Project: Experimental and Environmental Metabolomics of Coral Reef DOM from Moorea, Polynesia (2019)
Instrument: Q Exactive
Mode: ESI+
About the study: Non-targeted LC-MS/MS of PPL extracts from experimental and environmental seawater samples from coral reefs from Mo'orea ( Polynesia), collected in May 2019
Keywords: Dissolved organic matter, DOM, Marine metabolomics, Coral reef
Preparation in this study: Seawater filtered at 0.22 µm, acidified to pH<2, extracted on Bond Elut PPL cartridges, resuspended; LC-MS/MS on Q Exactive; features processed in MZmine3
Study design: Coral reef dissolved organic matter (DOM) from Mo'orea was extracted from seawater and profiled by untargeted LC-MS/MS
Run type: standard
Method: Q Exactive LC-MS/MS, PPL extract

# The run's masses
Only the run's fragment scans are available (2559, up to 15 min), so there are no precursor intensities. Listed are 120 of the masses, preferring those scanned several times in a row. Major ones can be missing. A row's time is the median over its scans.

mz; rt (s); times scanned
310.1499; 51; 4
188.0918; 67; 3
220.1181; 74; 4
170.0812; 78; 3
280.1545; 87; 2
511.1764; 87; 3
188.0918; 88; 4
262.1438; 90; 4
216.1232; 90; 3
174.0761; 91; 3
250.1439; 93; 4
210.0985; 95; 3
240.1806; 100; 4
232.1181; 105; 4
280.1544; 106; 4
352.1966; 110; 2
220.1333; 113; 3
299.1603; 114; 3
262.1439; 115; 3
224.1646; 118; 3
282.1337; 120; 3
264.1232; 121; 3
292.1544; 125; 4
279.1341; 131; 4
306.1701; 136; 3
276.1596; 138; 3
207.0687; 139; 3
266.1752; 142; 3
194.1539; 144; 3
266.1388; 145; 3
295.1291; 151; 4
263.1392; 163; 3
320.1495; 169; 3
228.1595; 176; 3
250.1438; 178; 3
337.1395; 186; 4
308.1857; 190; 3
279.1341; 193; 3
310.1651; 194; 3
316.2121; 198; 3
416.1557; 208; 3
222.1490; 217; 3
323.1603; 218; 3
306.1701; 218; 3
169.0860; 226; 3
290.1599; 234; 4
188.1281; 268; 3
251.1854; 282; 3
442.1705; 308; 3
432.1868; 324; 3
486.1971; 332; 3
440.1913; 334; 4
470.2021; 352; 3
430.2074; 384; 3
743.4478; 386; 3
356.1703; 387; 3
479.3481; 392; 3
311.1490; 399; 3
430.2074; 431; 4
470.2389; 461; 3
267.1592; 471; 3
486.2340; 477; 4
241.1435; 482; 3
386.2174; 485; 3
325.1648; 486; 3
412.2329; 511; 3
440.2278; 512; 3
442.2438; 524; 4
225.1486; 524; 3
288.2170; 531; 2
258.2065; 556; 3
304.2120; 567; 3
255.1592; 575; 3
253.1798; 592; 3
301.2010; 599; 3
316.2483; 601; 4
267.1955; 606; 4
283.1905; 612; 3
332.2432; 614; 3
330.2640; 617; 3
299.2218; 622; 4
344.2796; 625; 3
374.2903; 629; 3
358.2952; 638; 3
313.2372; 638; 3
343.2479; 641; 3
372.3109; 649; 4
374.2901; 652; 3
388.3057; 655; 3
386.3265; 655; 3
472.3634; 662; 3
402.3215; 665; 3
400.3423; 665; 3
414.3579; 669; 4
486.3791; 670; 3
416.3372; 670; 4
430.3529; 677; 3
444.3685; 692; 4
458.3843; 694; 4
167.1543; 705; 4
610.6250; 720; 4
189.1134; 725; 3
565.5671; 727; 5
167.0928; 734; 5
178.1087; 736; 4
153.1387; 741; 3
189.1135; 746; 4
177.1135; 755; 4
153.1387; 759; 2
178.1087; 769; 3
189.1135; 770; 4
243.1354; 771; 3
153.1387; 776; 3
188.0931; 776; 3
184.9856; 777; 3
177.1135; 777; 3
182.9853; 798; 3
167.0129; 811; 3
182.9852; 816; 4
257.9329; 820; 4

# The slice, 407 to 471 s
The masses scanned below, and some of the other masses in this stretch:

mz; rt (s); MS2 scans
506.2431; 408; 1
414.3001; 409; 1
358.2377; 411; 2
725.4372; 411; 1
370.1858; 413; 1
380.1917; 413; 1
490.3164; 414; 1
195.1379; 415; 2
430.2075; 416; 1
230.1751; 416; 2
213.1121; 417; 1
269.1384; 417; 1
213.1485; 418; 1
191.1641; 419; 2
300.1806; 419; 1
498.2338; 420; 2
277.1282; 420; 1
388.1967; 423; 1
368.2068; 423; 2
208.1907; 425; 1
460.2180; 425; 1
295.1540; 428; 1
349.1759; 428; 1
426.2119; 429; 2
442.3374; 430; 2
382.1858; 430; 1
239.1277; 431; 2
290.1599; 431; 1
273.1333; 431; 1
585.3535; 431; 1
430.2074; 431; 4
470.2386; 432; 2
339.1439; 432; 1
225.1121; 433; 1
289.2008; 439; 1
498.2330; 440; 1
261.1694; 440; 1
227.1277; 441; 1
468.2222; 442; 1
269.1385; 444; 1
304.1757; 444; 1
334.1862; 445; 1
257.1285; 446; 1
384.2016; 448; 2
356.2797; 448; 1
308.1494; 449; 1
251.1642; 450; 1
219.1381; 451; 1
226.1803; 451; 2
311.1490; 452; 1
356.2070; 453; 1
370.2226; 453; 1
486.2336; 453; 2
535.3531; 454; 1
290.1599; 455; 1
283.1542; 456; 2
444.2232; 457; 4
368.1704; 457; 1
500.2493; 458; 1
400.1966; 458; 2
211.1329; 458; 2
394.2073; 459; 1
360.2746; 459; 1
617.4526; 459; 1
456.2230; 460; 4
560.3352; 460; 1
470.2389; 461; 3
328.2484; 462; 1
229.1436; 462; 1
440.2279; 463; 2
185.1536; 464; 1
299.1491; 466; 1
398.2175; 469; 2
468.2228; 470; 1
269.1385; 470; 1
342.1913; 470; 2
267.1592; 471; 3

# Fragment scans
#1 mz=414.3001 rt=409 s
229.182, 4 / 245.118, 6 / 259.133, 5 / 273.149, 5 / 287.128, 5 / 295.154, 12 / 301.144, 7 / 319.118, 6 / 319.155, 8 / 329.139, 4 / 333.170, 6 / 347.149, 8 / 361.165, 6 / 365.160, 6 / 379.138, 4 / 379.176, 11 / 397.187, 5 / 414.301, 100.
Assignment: No confident formula. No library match.

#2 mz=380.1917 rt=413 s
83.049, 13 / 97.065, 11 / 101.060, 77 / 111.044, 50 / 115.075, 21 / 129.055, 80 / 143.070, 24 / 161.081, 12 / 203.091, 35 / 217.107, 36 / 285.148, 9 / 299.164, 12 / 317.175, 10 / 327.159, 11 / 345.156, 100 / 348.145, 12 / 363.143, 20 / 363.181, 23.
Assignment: Ion C16H30NO9+, likely [M+NH4]+ of C16H26O9; structure open. Estimated probability 0.97.
Peak formulas, by exact mass: 83.049 = C5H7O+; 97.065 = C6H9O+; 101.060 = C5H9O2+; 111.044 = C6H7O2+; 115.075 = C6H11O2+; 129.055 = C6H9O3+; 143.070 = C7H11O3+; 161.081 = C7H13O4+; 203.091 = C9H15O5+; 217.107 = C10H17O5+

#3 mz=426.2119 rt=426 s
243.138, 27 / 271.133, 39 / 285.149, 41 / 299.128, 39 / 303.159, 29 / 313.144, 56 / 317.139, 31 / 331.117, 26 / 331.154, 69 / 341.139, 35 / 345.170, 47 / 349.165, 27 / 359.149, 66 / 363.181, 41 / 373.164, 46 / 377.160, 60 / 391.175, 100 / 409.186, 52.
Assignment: Ion C21H32NO8+, likely [M+NH4]+ of C21H28O8; structure open. Estimated probability 0.97.
Peak formulas, by exact mass: 243.138 = C16H19O2+; 285.149 = C18H21O3+; 299.128 = C18H19O4+; 303.159 = C18H23O4+; 313.144 = C19H21O4+; 317.139 = C18H21O5+; 331.117 = C18H19O6+; 331.154 = C19H23O5+; 341.139 = C20H21O5+; 345.170 = C20H25O5+; 349.165 = C19H25O6+ loss of C2H7NO2; 359.149 = C20H23O6+; 363.181 = C20H27O6+ loss of CH5NO2; 373.164 = C21H25O6+ loss of 2 H2O + NH3; 377.160 = C20H25O7+; 391.175 = C21H27O7+ loss of H2O + NH3; 409.186 = C21H29O8+ loss of NH3

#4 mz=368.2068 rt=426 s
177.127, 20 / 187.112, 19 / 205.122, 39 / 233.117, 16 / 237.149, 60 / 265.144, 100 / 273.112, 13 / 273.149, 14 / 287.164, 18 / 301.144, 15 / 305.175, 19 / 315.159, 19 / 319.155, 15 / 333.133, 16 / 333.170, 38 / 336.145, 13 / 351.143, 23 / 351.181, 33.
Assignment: Ion C19H30NO6+, likely [M+NH4]+ of C19H26O6; structure open. Estimated probability 0.99.
Peak formulas, by exact mass: 177.127 = C12H17O+; 187.112 = C13H15O+; 205.122 = C13H17O2+; 233.117 = C14H17O3+; 237.149 = C14H21O3+; 265.144 = C15H21O4+; 273.112 = C16H17O4+; 273.149 = C17H21O3+; 287.164 = C18H23O3+; 301.144 = C18H21O4+; 305.175 = C18H25O4+ loss of CH5NO2; 315.159 = C19H23O4+ loss of 2 H2O + NH3; 319.155 = C18H23O5+; 333.170 = C19H25O5+ loss of H2O + NH3; 351.181 = C19H27O6+ loss of NH3

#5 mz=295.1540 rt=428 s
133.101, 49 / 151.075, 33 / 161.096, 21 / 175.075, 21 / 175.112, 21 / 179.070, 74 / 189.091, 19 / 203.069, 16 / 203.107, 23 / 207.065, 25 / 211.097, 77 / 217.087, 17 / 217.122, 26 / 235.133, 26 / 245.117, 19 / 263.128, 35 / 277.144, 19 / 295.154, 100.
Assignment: Ion C16H23O5+, likely [M+H]+ of C16H22O5; structure open. Estimated probability 0.77.
Peak formulas, by exact mass: 133.101 = C10H13+; 151.075 = C9H11O2+; 161.096 = C11H13O+; 175.075 = C11H11O2+; 175.112 = C12H15O+; 179.070 = C10H11O3+; 189.091 = C12H13O2+; 203.107 = C13H15O2+ loss of C3H8O3; 207.065 = C11H11O4+ loss of C5H12O; 211.097 = C11H15O4+ loss of C5H8O; 217.087 = C13H13O3+; 217.122 = C14H17O2+ loss of C2H6O3; 235.133 = C14H19O3+ loss of C2H4O2; 245.117 = C15H17O3+; 263.128 = C15H19O4+ loss of CH4O; 277.144 = C16H21O4+ loss of H2O; 295.154 = precursor

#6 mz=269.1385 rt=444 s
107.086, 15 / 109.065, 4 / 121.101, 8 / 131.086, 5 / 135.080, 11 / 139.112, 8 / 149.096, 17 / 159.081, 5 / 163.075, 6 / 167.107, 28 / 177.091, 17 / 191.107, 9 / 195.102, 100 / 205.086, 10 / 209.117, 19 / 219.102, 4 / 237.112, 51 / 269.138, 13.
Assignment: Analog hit: Methyl jasmonate | CCC=CCC1C(=O)CCC1CC(=O)OC | [M+H]+ | delta +43.9898 | +CO2. Ion C14H21O5+, neutral C14H20O5. The link is tentative.
Peak formulas, by exact mass: 107.086 = C8H11+; 109.065 = C7H9O+; 121.101 = C9H13+; 131.086 = C10H11+; 149.096 = C10H13O+; 163.075 = C10H11O2+; 167.107 = C10H15O2+; 177.091 = C11H13O2+ loss of C3H8O3; 191.107 = C12H15O2+ loss of C2H6O3; 195.102 = C11H15O3+ loss of C3H6O2; 209.117 = C12H17O3+ loss of C2H4O2; 219.102 = C13H15O3+; 237.112 = C13H17O4+ loss of CH4O; 269.138 = precursor

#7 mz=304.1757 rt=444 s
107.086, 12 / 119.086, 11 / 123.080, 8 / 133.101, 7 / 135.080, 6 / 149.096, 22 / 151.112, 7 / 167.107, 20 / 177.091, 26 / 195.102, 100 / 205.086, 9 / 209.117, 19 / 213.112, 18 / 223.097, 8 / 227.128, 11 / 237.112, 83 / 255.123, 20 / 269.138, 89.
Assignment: Ion formula C14H26NO6+; adduct and structure open. Estimated probability 1.00.
Peak formulas, by exact mass: 107.086 = C8H11+; 119.086 = C9H11+; 123.080 = C8H11O+; 133.101 = C10H13+; 135.080 = C9H11O+; 149.096 = C10H13O+; 151.112 = C10H15O+; 167.107 = C10H15O2+; 177.091 = C11H13O2+; 195.102 = C11H15O3+; 205.086 = C12H13O3+; 209.117 = C12H17O3+; 213.112 = C11H17O4+ loss of C3H9NO2; 223.097 = C12H15O4+; 227.128 = C12H19O4+ loss of C2H7NO2; 237.112 = C13H17O4+; 255.123 = C13H19O5+; 269.138 = C14H21O5+ loss of H2O + NH3

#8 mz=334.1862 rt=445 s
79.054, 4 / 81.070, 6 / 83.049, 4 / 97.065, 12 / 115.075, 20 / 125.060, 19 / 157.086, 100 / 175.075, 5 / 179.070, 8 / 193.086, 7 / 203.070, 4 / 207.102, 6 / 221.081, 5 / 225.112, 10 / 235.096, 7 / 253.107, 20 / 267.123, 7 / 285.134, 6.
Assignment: Ion C15H28NO7+, likely [M+NH4]+ of C15H24O7; structure open. Estimated probability 0.98.
Peak formulas, by exact mass: 79.054 = C6H7+; 81.070 = C6H9+; 97.065 = C6H9O+; 115.075 = C6H11O2+; 125.060 = C7H9O2+; 157.086 = C8H13O3+; 175.075 = C11H11O2+; 179.070 = C10H11O3+; 203.070 = C12H11O3+; 207.102 = C12H15O3+; 221.081 = C12H13O4+; 225.112 = C12H17O4+; 235.096 = C13H15O4+; 253.107 = C13H17O5+; 267.123 = C14H19O5+; 285.134 = C14H21O6+

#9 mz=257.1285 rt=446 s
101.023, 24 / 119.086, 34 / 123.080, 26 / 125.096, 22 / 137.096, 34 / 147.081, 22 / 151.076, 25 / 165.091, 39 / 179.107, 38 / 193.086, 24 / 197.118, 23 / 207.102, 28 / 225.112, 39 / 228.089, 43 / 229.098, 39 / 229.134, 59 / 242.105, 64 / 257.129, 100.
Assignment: Ion formula C15H17N2O2+; adduct and structure open. Estimated probability 1.00.
Peak formulas, by exact mass: 119.086 = C9H11+; 123.080 = C8H11O+; 125.096 = C8H13O+; 137.096 = C9H13O+; 147.081 = C10H11O+; 151.076 = C9H11O2+; 165.091 = C10H13O2+ loss of C5H4N2; 179.107 = C11H15O2+ loss of C4H2N2; 228.089 = C13H12N2O2+•; 229.134 = C14H17N2O+ loss of CO; 242.105 = C14H14N2O2+•; 257.129 = precursor

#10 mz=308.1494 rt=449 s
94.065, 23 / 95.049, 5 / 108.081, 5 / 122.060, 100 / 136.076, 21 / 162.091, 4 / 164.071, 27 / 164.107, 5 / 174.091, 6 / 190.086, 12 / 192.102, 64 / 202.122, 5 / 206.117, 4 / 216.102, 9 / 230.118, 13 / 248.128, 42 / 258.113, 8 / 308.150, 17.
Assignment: Level 3: related to the [M+H]+ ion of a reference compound, COC(Cc1ccc(NC(C)=O)cc1)C(=O)O, with +C4H6O (+70.0419 Da). Likely C16H21NO5, observed as [M+H]+. The scaffold is a hypothesis.
Peak formulas, by exact mass: 94.065 = C6H8N+; 95.049 = C6H7O+; 122.060 = C7H8NO+; 136.076 = C8H10NO+; 162.091 = C10H12NO+; 164.071 = C9H10NO2+; 164.107 = C10H14NO+; 192.102 = C11H14NO2+; 202.122 = C13H16NO+; 206.117 = C12H16NO2+; 216.102 = C13H14NO2+ loss of C3H8O3; 230.118 = C14H16NO2+ loss of C2H6O3; 248.128 = C14H18NO3+ loss of C2H4O2; 258.113 = C15H16NO3+; 308.150 = precursor

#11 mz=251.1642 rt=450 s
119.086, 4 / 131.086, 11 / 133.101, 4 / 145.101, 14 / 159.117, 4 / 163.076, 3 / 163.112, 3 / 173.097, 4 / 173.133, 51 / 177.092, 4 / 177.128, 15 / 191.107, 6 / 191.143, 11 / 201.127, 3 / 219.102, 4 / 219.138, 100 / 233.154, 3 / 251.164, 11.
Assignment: Ion C15H23O3+, likely [M+H]+ of C15H22O3; structure open. Estimated probability 0.92.
Peak formulas, by exact mass: 119.086 = C9H11+; 131.086 = C10H11+; 133.101 = C10H13+; 145.101 = C11H13+; 173.133 = C13H17+ loss of C2H6O3; 177.128 = C12H17O+ loss of C3H6O2; 191.107 = C12H15O2+ loss of C3H8O; 191.143 = C13H19O+ loss of C2H4O2; 219.138 = C14H19O2+ loss of CH4O; 251.164 = precursor

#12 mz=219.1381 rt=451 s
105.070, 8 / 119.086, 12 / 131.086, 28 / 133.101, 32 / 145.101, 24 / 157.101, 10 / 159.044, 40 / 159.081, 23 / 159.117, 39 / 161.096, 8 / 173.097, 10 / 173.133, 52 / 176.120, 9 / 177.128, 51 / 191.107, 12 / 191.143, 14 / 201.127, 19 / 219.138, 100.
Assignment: Ion formula C14H19O2+; adduct and structure open. Estimated probability 1.00.
Peak formulas, by exact mass: 105.070 = C8H9+; 119.086 = C9H11+; 131.086 = C10H11+ loss of C4H8O2; 133.101 = C10H13+ loss of C4H6O2; 145.101 = C11H13+ loss of C3H6O2; 157.101 = C12H13+ loss of C2H6O2; 159.081 = C11H11O+ loss of C3H8O; 159.117 = C12H15+ loss of C2H4O2; 161.096 = C11H13O+ loss of C3H6O; 173.097 = C12H13O+ loss of C2H6O; 173.133 = C13H17+ loss of CH2O2; 176.120 = C12H16O+•; 177.128 = C12H17O+ loss of C2H2O; 191.107 = C12H15O2+ loss of C2H4; 191.143 = C13H19O+ loss of CO; 201.127 = C14H17O+ loss of H2O; 219.138 = precursor

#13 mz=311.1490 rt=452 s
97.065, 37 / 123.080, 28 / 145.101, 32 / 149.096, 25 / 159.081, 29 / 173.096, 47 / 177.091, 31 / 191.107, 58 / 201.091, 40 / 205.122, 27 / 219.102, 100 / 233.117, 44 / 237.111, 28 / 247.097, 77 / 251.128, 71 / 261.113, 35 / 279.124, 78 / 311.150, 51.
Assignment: Ion C16H23O6+, likely [M+H]+ of C16H22O6; structure open. Estimated probability 0.90.
Peak formulas, by exact mass: 97.065 = C6H9O+; 123.080 = C8H11O+; 145.101 = C11H13+; 149.096 = C10H13O+; 159.081 = C11H11O+; 173.096 = C12H13O+; 177.091 = C11H13O2+; 191.107 = C12H15O2+; 201.091 = C13H13O2+; 205.122 = C13H17O2+; 219.102 = C13H15O3+ loss of C3H8O3; 233.117 = C14H17O3+ loss of C2H6O3; 237.111 = C13H17O4+ loss of C3H6O2; 247.097 = C14H15O4+; 251.128 = C14H19O4+ loss of C2H4O2; 261.113 = C15H17O4+; 279.124 = C15H19O5+ loss of CH4O; 311.150 = precursor

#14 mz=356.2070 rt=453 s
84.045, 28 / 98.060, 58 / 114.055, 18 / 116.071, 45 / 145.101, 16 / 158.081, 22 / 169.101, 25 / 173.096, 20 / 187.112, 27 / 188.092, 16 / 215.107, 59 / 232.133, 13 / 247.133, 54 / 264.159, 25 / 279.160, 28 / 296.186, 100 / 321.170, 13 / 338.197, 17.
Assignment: Ion formula C18H30NO6+; adduct and structure open. Estimated probability 0.98.
Peak formulas, by exact mass: 84.045 = C4H6NO+; 98.060 = C5H8NO+; 114.055 = C5H8NO2+; 116.071 = C5H10NO2+; 145.101 = C11H13+; 158.081 = C7H12NO3+; 169.101 = C13H13+; 173.096 = C12H13O+; 187.112 = C13H15O+; 188.092 = C8H14NO4+; 247.133 = C15H19O3+; 264.159 = C15H22NO3+ loss of C3H8O3; 279.160 = C16H23O4+ loss of C2H7NO2; 296.186 = C16H26NO4+ loss of C2H4O2; 321.170 = C18H25O5+ loss of H2O + NH3; 338.197 = C18H28NO5+ loss of H2O

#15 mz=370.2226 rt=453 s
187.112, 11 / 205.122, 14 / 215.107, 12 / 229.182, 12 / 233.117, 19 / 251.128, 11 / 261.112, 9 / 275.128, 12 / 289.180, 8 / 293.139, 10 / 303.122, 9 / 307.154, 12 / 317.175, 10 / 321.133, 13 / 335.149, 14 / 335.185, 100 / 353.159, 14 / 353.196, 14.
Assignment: Ion C19H32NO6+, likely [M+NH4]+ of C19H28O6; structure open. Estimated probability 0.97.
Peak formulas, by exact mass: 187.112 = C13H15O+; 205.122 = C13H17O2+; 229.182 = C16H23N+•; 251.128 = C14H19O4+; 275.128 = C16H19O4+; 289.180 = C18H25O3+; 293.139 = C16H21O5+; 307.154 = C17H23O5+; 317.175 = C19H25O4+ loss of 2 H2O + NH3; 335.185 = C19H27O5+ loss of H2O + NH3; 353.196 = C19H29O6+ loss of NH3

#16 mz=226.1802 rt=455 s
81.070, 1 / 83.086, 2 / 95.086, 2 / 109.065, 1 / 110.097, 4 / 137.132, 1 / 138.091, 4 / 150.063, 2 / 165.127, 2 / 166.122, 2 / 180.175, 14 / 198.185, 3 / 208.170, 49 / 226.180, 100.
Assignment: Ion C13H24NO2+, likely [M+H]+ of C13H23NO2; structure open. Estimated probability 0.87.
Peak formulas, by exact mass: 110.097 = C7H12N+; 138.091 = C8H12NO+ loss of C5H12O; 180.175 = C12H22N+ loss of CH2O2; 198.185 = C12H24NO+ loss of CO; 208.170 = C13H22NO+ loss of H2O; 226.180 = precursor

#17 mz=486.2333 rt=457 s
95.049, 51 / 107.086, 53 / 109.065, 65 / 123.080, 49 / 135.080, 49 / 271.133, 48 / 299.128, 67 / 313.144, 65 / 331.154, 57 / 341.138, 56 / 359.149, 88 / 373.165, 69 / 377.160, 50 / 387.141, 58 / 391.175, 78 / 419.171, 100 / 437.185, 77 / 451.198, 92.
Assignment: Ion C23H36NO10+, likely [M+NH4]+ of C23H32O10; structure open. Estimated probability 0.95.
Peak formulas, by exact mass: 95.049 = C6H7O+; 107.086 = C8H11+; 109.065 = C7H9O+; 123.080 = C8H11O+; 135.080 = C9H11O+; 341.138 = C20H21O5+; 359.149 = C20H23O6+; 373.165 = C21H25O6+; 377.160 = C20H25O7+; 391.175 = C21H27O7+; 419.171 = C22H27O8+

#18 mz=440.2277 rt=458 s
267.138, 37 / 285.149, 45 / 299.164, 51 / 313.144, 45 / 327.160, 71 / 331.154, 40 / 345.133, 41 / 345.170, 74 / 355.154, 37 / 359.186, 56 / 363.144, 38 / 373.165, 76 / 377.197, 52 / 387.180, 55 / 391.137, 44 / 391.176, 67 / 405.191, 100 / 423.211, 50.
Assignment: Ion C22H34NO8+, likely [M+NH4]+ of C22H30O8; structure open. Estimated probability 0.96.
Peak formulas, by exact mass: 299.164 = C19H23O3+; 313.144 = C19H21O4+; 327.160 = C20H23O4+; 331.154 = C19H23O5+; 345.133 = C19H21O6+; 345.170 = C20H25O5+; 355.154 = C21H23O5+; 359.186 = C21H27O5+; 363.144 = C19H23O7+; 373.165 = C21H25O6+; 377.197 = C21H29O6+ loss of CH5NO2; 387.180 = C22H27O6+ loss of 2 H2O + NH3; 391.176 = C21H27O7+; 405.191 = C22H29O7+ loss of H2O + NH3

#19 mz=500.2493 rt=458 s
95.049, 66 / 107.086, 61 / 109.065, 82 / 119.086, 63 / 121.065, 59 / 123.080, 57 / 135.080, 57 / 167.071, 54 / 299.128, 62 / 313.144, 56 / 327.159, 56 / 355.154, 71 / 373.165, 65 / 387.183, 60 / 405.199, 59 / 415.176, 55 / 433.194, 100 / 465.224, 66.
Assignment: Ion formula C24H38NO10+; adduct and structure open. Estimated probability 0.99.
Peak formulas, by exact mass: 95.049 = C6H7O+; 107.086 = C8H11+; 109.065 = C7H9O+; 119.086 = C9H11+; 121.065 = C8H9O+; 123.080 = C8H11O+; 135.080 = C9H11O+; 167.071 = C9H11O3+; 355.154 = C21H23O5+; 373.165 = C21H25O6+; 405.199 = C18H31NO9+•; 415.176 = C23H27O7+; 433.194 = C19H31NO10+•

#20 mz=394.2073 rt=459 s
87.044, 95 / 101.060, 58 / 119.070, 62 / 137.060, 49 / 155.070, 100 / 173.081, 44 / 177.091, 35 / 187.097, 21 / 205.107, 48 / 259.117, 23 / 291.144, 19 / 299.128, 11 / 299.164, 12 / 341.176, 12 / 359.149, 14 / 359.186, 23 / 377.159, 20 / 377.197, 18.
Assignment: Ion C17H32NO9+, likely [M+NH4]+ of C17H28O9; structure open. Estimated probability 0.96. Likely class: Carboxylic acids and derivatives.
Peak formulas, by exact mass: 87.044 = C4H7O2+; 101.060 = C5H9O2+; 119.070 = C5H11O3+; 137.060 = C8H9O2+; 155.070 = C8H11O3+; 173.081 = C8H13O4+; 177.091 = C11H13O2+; 187.097 = C9H15O4+; 205.107 = C9H17O5+; 259.117 = C12H19O6+; 291.144 = C13H23O7+

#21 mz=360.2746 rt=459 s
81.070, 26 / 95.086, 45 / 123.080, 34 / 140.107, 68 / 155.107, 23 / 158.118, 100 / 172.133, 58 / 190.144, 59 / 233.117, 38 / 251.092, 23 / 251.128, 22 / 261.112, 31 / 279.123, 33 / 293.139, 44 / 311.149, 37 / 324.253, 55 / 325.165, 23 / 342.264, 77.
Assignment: Ion C19H38NO5+, likely [M+H]+ of C19H37NO5; structure open. Estimated probability 0.90.
Peak formulas, by exact mass: 81.070 = C6H9+; 95.086 = C7H11+; 123.080 = C8H11O+; 140.107 = C8H14NO+; 155.107 = C9H15O2+; 158.118 = C8H16NO2+; 172.133 = C9H18NO2+; 190.144 = C9H20NO3+; 324.253 = C19H34NO3+ loss of 2 H2O; 342.264 = C19H36NO4+ loss of H2O

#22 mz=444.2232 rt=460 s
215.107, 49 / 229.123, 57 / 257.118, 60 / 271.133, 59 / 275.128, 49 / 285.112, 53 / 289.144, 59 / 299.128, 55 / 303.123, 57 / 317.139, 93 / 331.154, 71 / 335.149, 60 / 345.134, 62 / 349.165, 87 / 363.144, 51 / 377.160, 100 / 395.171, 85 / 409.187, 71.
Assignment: Ion C21H34NO9+, likely [M+NH4]+ of C21H30O9; structure open. Estimated probability 0.97.
Peak formulas, by exact mass: 215.107 = C14H15O2+; 229.123 = C15H17O2+; 299.128 = C18H19O4+; 317.139 = C18H21O5+; 331.154 = C19H23O5+; 335.149 = C18H23O6+; 345.134 = C19H21O6+; 349.165 = C19H25O6+; 363.144 = C19H23O7+; 377.160 = C20H25O7+; 395.171 = C20H27O8+

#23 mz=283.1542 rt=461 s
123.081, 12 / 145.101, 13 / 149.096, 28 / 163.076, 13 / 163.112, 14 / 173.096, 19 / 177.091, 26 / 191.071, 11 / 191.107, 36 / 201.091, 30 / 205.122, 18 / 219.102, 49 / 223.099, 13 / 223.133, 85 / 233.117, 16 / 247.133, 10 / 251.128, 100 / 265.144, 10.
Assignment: Ion formula C15H23O5+; adduct and structure open. Estimated probability 1.00.
Peak formulas, by exact mass: 123.081 = C8H11O+; 145.101 = C11H13+; 149.096 = C10H13O+; 163.076 = C10H11O2+; 163.112 = C11H15O+; 173.096 = C12H13O+; 177.091 = C11H13O2+; 191.107 = C12H15O2+ loss of C3H8O3; 201.091 = C13H13O2+; 205.122 = C13H17O2+ loss of C2H6O3; 219.102 = C13H15O3+; 223.133 = C13H19O3+ loss of C2H4O2; 233.117 = C14H17O3+; 247.133 = C15H19O3+ loss of 2 H2O; 251.128 = C14H19O4+ loss of CH4O; 265.144 = C15H21O4+ loss of H2O

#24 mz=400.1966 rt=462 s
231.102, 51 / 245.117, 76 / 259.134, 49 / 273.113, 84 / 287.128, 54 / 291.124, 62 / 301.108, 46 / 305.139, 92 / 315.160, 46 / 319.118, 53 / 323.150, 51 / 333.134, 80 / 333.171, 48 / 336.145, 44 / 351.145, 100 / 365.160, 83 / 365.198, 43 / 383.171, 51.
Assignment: Ion formula C19H30NO8+; adduct and structure open. Estimated probability 1.00.
Peak formulas, by exact mass: 259.134 = C16H19O3+; 273.113 = C16H17O4+; 287.128 = C17H19O4+; 291.124 = C16H19O5+; 301.108 = C17H17O5+; 305.139 = C17H21O5+; 319.118 = C17H19O6+; 323.150 = C17H23O6+ loss of C2H7NO2; 333.134 = C18H21O6+; 336.145 = C17H22NO6+; 351.145 = C18H23O7+; 365.160 = C19H25O7+ loss of H2O + NH3; 383.171 = C19H27O8+ loss of NH3

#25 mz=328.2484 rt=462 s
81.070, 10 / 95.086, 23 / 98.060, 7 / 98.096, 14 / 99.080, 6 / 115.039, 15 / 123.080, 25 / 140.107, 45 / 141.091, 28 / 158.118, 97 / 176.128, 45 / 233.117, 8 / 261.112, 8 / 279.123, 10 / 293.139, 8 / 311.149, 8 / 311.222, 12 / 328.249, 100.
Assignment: Ion formula C18H34NO4+; adduct and structure open. Estimated probability 1.00.
Peak formulas, by exact mass: 81.070 = C6H9+; 95.086 = C7H11+; 98.060 = C5H8NO+; 98.096 = C6H12N+; 99.080 = C6H11O+; 115.039 = C5H7O3+; 123.080 = C8H11O+; 140.107 = C8H14NO+; 141.091 = C8H13O2+; 158.118 = C8H16NO2+; 176.128 = C8H18NO3+; 311.222 = C18H31O4+ loss of NH3; 328.249 = precursor

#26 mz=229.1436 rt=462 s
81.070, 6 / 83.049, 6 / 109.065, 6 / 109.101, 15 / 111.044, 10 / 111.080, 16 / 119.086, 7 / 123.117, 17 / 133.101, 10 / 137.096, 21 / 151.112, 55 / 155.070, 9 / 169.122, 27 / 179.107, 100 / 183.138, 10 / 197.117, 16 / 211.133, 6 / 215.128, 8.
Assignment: Ion C12H21O4+, likely [M+H]+ of C12H20O4; structure open. Estimated probability 0.97.
Peak formulas, by exact mass: 81.070 = C6H9+; 83.049 = C5H7O+; 109.065 = C7H9O+; 109.101 = C8H13+; 111.044 = C6H7O2+; 111.080 = C7H11O+; 119.086 = C9H11+; 123.117 = C9H15+; 133.101 = C10H13+; 137.096 = C9H13O+ loss of C3H8O3; 151.112 = C10H15O+ loss of C2H6O3; 155.070 = C8H11O3+ loss of C4H10O; 169.122 = C10H17O2+ loss of C2H4O2; 179.107 = C11H15O2+; 183.138 = C11H19O2+ loss of CH2O2; 197.117 = C11H17O3+ loss of CH4O; 211.133 = C12H19O3+ loss of H2O; 215.128 = C11H19O4+ loss of CH2

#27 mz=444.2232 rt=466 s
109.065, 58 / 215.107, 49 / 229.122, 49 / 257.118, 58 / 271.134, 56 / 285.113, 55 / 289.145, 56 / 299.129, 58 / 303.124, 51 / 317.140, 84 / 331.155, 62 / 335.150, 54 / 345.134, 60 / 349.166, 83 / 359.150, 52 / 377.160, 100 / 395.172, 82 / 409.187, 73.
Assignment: Ion C21H34NO9+, likely [M+NH4]+ of C21H30O9; structure open. Estimated probability 0.97.
Peak formulas, by exact mass: 109.065 = C7H9O+; 215.107 = C14H15O2+; 229.122 = C15H17O2+; 345.134 = C19H21O6+; 359.150 = C20H23O6+; 377.160 = C20H25O7+; 409.187 = C21H29O8+ loss of H2O + NH3

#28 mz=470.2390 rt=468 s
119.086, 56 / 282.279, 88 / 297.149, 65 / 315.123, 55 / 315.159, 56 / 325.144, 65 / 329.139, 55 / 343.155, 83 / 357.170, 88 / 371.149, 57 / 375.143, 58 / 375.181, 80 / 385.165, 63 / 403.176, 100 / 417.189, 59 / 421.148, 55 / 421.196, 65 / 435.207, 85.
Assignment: Ion C23H36NO9+, likely [M+NH4]+ of C23H32O9; structure open. Estimated probability 0.99.
Peak formulas, by exact mass: 119.086 = C9H11+; 325.144 = C20H21O4+; 343.155 = C20H23O5+; 357.170 = C21H25O5+; 371.149 = C21H23O6+; 375.143 = C20H23O7+; 375.181 = C21H27O6+; 385.165 = C22H25O6+; 403.176 = C22H27O7+

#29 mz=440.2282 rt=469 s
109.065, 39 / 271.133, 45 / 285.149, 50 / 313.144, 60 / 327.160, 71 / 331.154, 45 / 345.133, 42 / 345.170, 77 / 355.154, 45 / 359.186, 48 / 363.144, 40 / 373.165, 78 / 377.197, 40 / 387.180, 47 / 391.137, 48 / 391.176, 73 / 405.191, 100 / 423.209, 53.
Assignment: Ion C22H34NO8+, likely [M+NH4]+ of C22H30O8; structure open. Estimated probability 0.95.
Peak formulas, by exact mass: 109.065 = C7H9O+; 313.144 = C19H21O4+; 327.160 = C20H23O4+; 331.154 = C19H23O5+; 345.133 = C19H21O6+; 345.170 = C20H25O5+; 355.154 = C21H23O5+; 359.186 = C21H27O5+; 363.144 = C19H23O7+; 373.165 = C21H25O6+; 377.197 = C21H29O6+ loss of CH5NO2; 387.180 = C22H27O6+ loss of 2 H2O + NH3; 391.176 = C21H27O7+; 405.191 = C22H29O7+ loss of H2O + NH3

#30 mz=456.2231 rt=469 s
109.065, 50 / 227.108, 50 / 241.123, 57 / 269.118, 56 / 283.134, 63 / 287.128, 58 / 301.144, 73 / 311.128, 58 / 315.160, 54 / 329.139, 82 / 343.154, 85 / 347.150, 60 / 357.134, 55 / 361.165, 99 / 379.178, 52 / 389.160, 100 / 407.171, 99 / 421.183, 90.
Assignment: Ion formula C22H34NO9+; adduct and structure open. Estimated probability 1.00.
Peak formulas, by exact mass: 109.065 = C7H9O+; 227.108 = C15H15O2+; 241.123 = C16H17O2+; 311.128 = C19H19O4+; 315.160 = C19H23O4+; 329.139 = C19H21O5+; 343.154 = C20H23O5+; 347.150 = C19H23O6+; 357.134 = C20H21O6+; 361.165 = C20H25O6+; 389.160 = C21H25O7+; 407.171 = C21H27O8+

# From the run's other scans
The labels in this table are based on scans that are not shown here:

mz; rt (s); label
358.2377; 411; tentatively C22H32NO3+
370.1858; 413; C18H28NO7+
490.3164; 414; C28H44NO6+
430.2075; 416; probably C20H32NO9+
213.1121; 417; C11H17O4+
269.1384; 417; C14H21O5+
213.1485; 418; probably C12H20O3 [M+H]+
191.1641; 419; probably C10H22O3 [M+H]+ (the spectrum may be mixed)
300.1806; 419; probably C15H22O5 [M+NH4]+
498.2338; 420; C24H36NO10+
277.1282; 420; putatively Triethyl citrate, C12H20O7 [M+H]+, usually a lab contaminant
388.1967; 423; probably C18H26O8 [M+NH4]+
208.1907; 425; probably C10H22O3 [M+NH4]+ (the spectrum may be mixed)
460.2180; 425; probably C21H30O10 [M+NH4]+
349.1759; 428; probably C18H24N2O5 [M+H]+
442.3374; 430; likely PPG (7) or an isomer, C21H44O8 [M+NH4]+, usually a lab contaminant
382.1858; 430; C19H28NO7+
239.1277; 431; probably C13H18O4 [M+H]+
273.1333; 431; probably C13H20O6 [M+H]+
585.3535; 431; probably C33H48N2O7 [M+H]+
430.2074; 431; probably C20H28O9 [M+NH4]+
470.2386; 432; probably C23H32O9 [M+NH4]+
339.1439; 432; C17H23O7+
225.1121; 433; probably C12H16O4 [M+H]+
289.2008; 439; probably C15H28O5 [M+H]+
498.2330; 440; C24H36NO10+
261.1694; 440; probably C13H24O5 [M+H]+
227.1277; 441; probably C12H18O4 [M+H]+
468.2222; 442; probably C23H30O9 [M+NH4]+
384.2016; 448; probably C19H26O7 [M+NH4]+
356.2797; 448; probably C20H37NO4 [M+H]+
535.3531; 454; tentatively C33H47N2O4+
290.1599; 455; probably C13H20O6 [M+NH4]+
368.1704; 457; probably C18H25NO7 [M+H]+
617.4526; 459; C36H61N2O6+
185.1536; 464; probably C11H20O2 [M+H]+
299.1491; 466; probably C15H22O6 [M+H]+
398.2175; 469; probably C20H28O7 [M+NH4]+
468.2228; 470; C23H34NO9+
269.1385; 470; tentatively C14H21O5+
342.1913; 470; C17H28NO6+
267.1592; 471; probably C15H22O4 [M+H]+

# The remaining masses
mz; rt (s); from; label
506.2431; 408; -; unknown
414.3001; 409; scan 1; unknown
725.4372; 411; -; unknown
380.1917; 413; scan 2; probably C16H26O9 [M+NH4]+
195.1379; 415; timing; probably [M+H-H2O]+ of the molecule that gives 213.1485 (C12H20O3)
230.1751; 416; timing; probably [M+NH4]+ of the molecule that gives 213.1485 (C12H20O3)
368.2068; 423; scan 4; probably C19H26O6 [M+NH4]+
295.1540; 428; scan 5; probably C16H22O5 [M+H]+
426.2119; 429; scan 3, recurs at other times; probably C21H28O8 [M+NH4]+ (perhaps background, or a peak's tail)
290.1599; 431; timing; probably [M+NH4]+ of the molecule that gives 273.1333 (C13H20O6)
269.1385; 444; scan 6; probably C14H20O5 [M+H]+
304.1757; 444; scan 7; C14H26NO6+
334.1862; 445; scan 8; probably C15H24O7 [M+NH4]+
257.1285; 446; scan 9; C15H17N2O2+
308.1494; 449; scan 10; probably C16H21NO5 [M+H]+
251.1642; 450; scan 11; probably C15H22O3 [M+H]+
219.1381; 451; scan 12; C14H19O2+
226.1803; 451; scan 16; probably C13H23NO2 [M+H]+
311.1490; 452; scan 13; probably C16H22O6 [M+H]+
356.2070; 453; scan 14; C18H30NO6+
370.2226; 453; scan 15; probably C19H28O6 [M+NH4]+
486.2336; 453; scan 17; probably C23H32O10 [M+NH4]+
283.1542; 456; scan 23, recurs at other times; C15H23O5+ (perhaps background, or a peak's tail)
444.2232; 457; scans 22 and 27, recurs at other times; probably C21H30O9 [M+NH4]+ (perhaps background, or a peak's tail)
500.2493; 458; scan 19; C24H38NO10+
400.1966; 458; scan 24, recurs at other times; C19H30NO8+ (perhaps background, or a peak's tail)
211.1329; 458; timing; probably [M+H-H2O]+ of the molecule that gives 229.1436 (C12H20O4)
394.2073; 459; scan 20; probably C17H28O9 [M+NH4]+
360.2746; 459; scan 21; probably C19H37NO5 [M+H]+
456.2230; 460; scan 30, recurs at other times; C22H34NO9+ (perhaps background, or a peak's tail)
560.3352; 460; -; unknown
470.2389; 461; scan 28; probably C23H32O9 [M+NH4]+
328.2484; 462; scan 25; C18H34NO4+
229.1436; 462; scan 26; probably C12H20O4 [M+H]+
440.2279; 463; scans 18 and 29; probably C22H30O8 [M+NH4]+

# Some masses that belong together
- At 418 s, 3 masses probably come from one molecule, C12H20O3: 213.1485 [M+H]+, 230.1751 [M+NH4]+ and 195.1379 [M+H-H2O]+.
- At 431 s, 2 masses probably come from one molecule, C13H20O6: 273.1333 [M+H]+ and 290.1599 [M+NH4]+.
- At 462 s, 2 masses probably come from one molecule, C12H20O4: 229.1436 [M+H]+ and 211.1329 [M+H-H2O]+.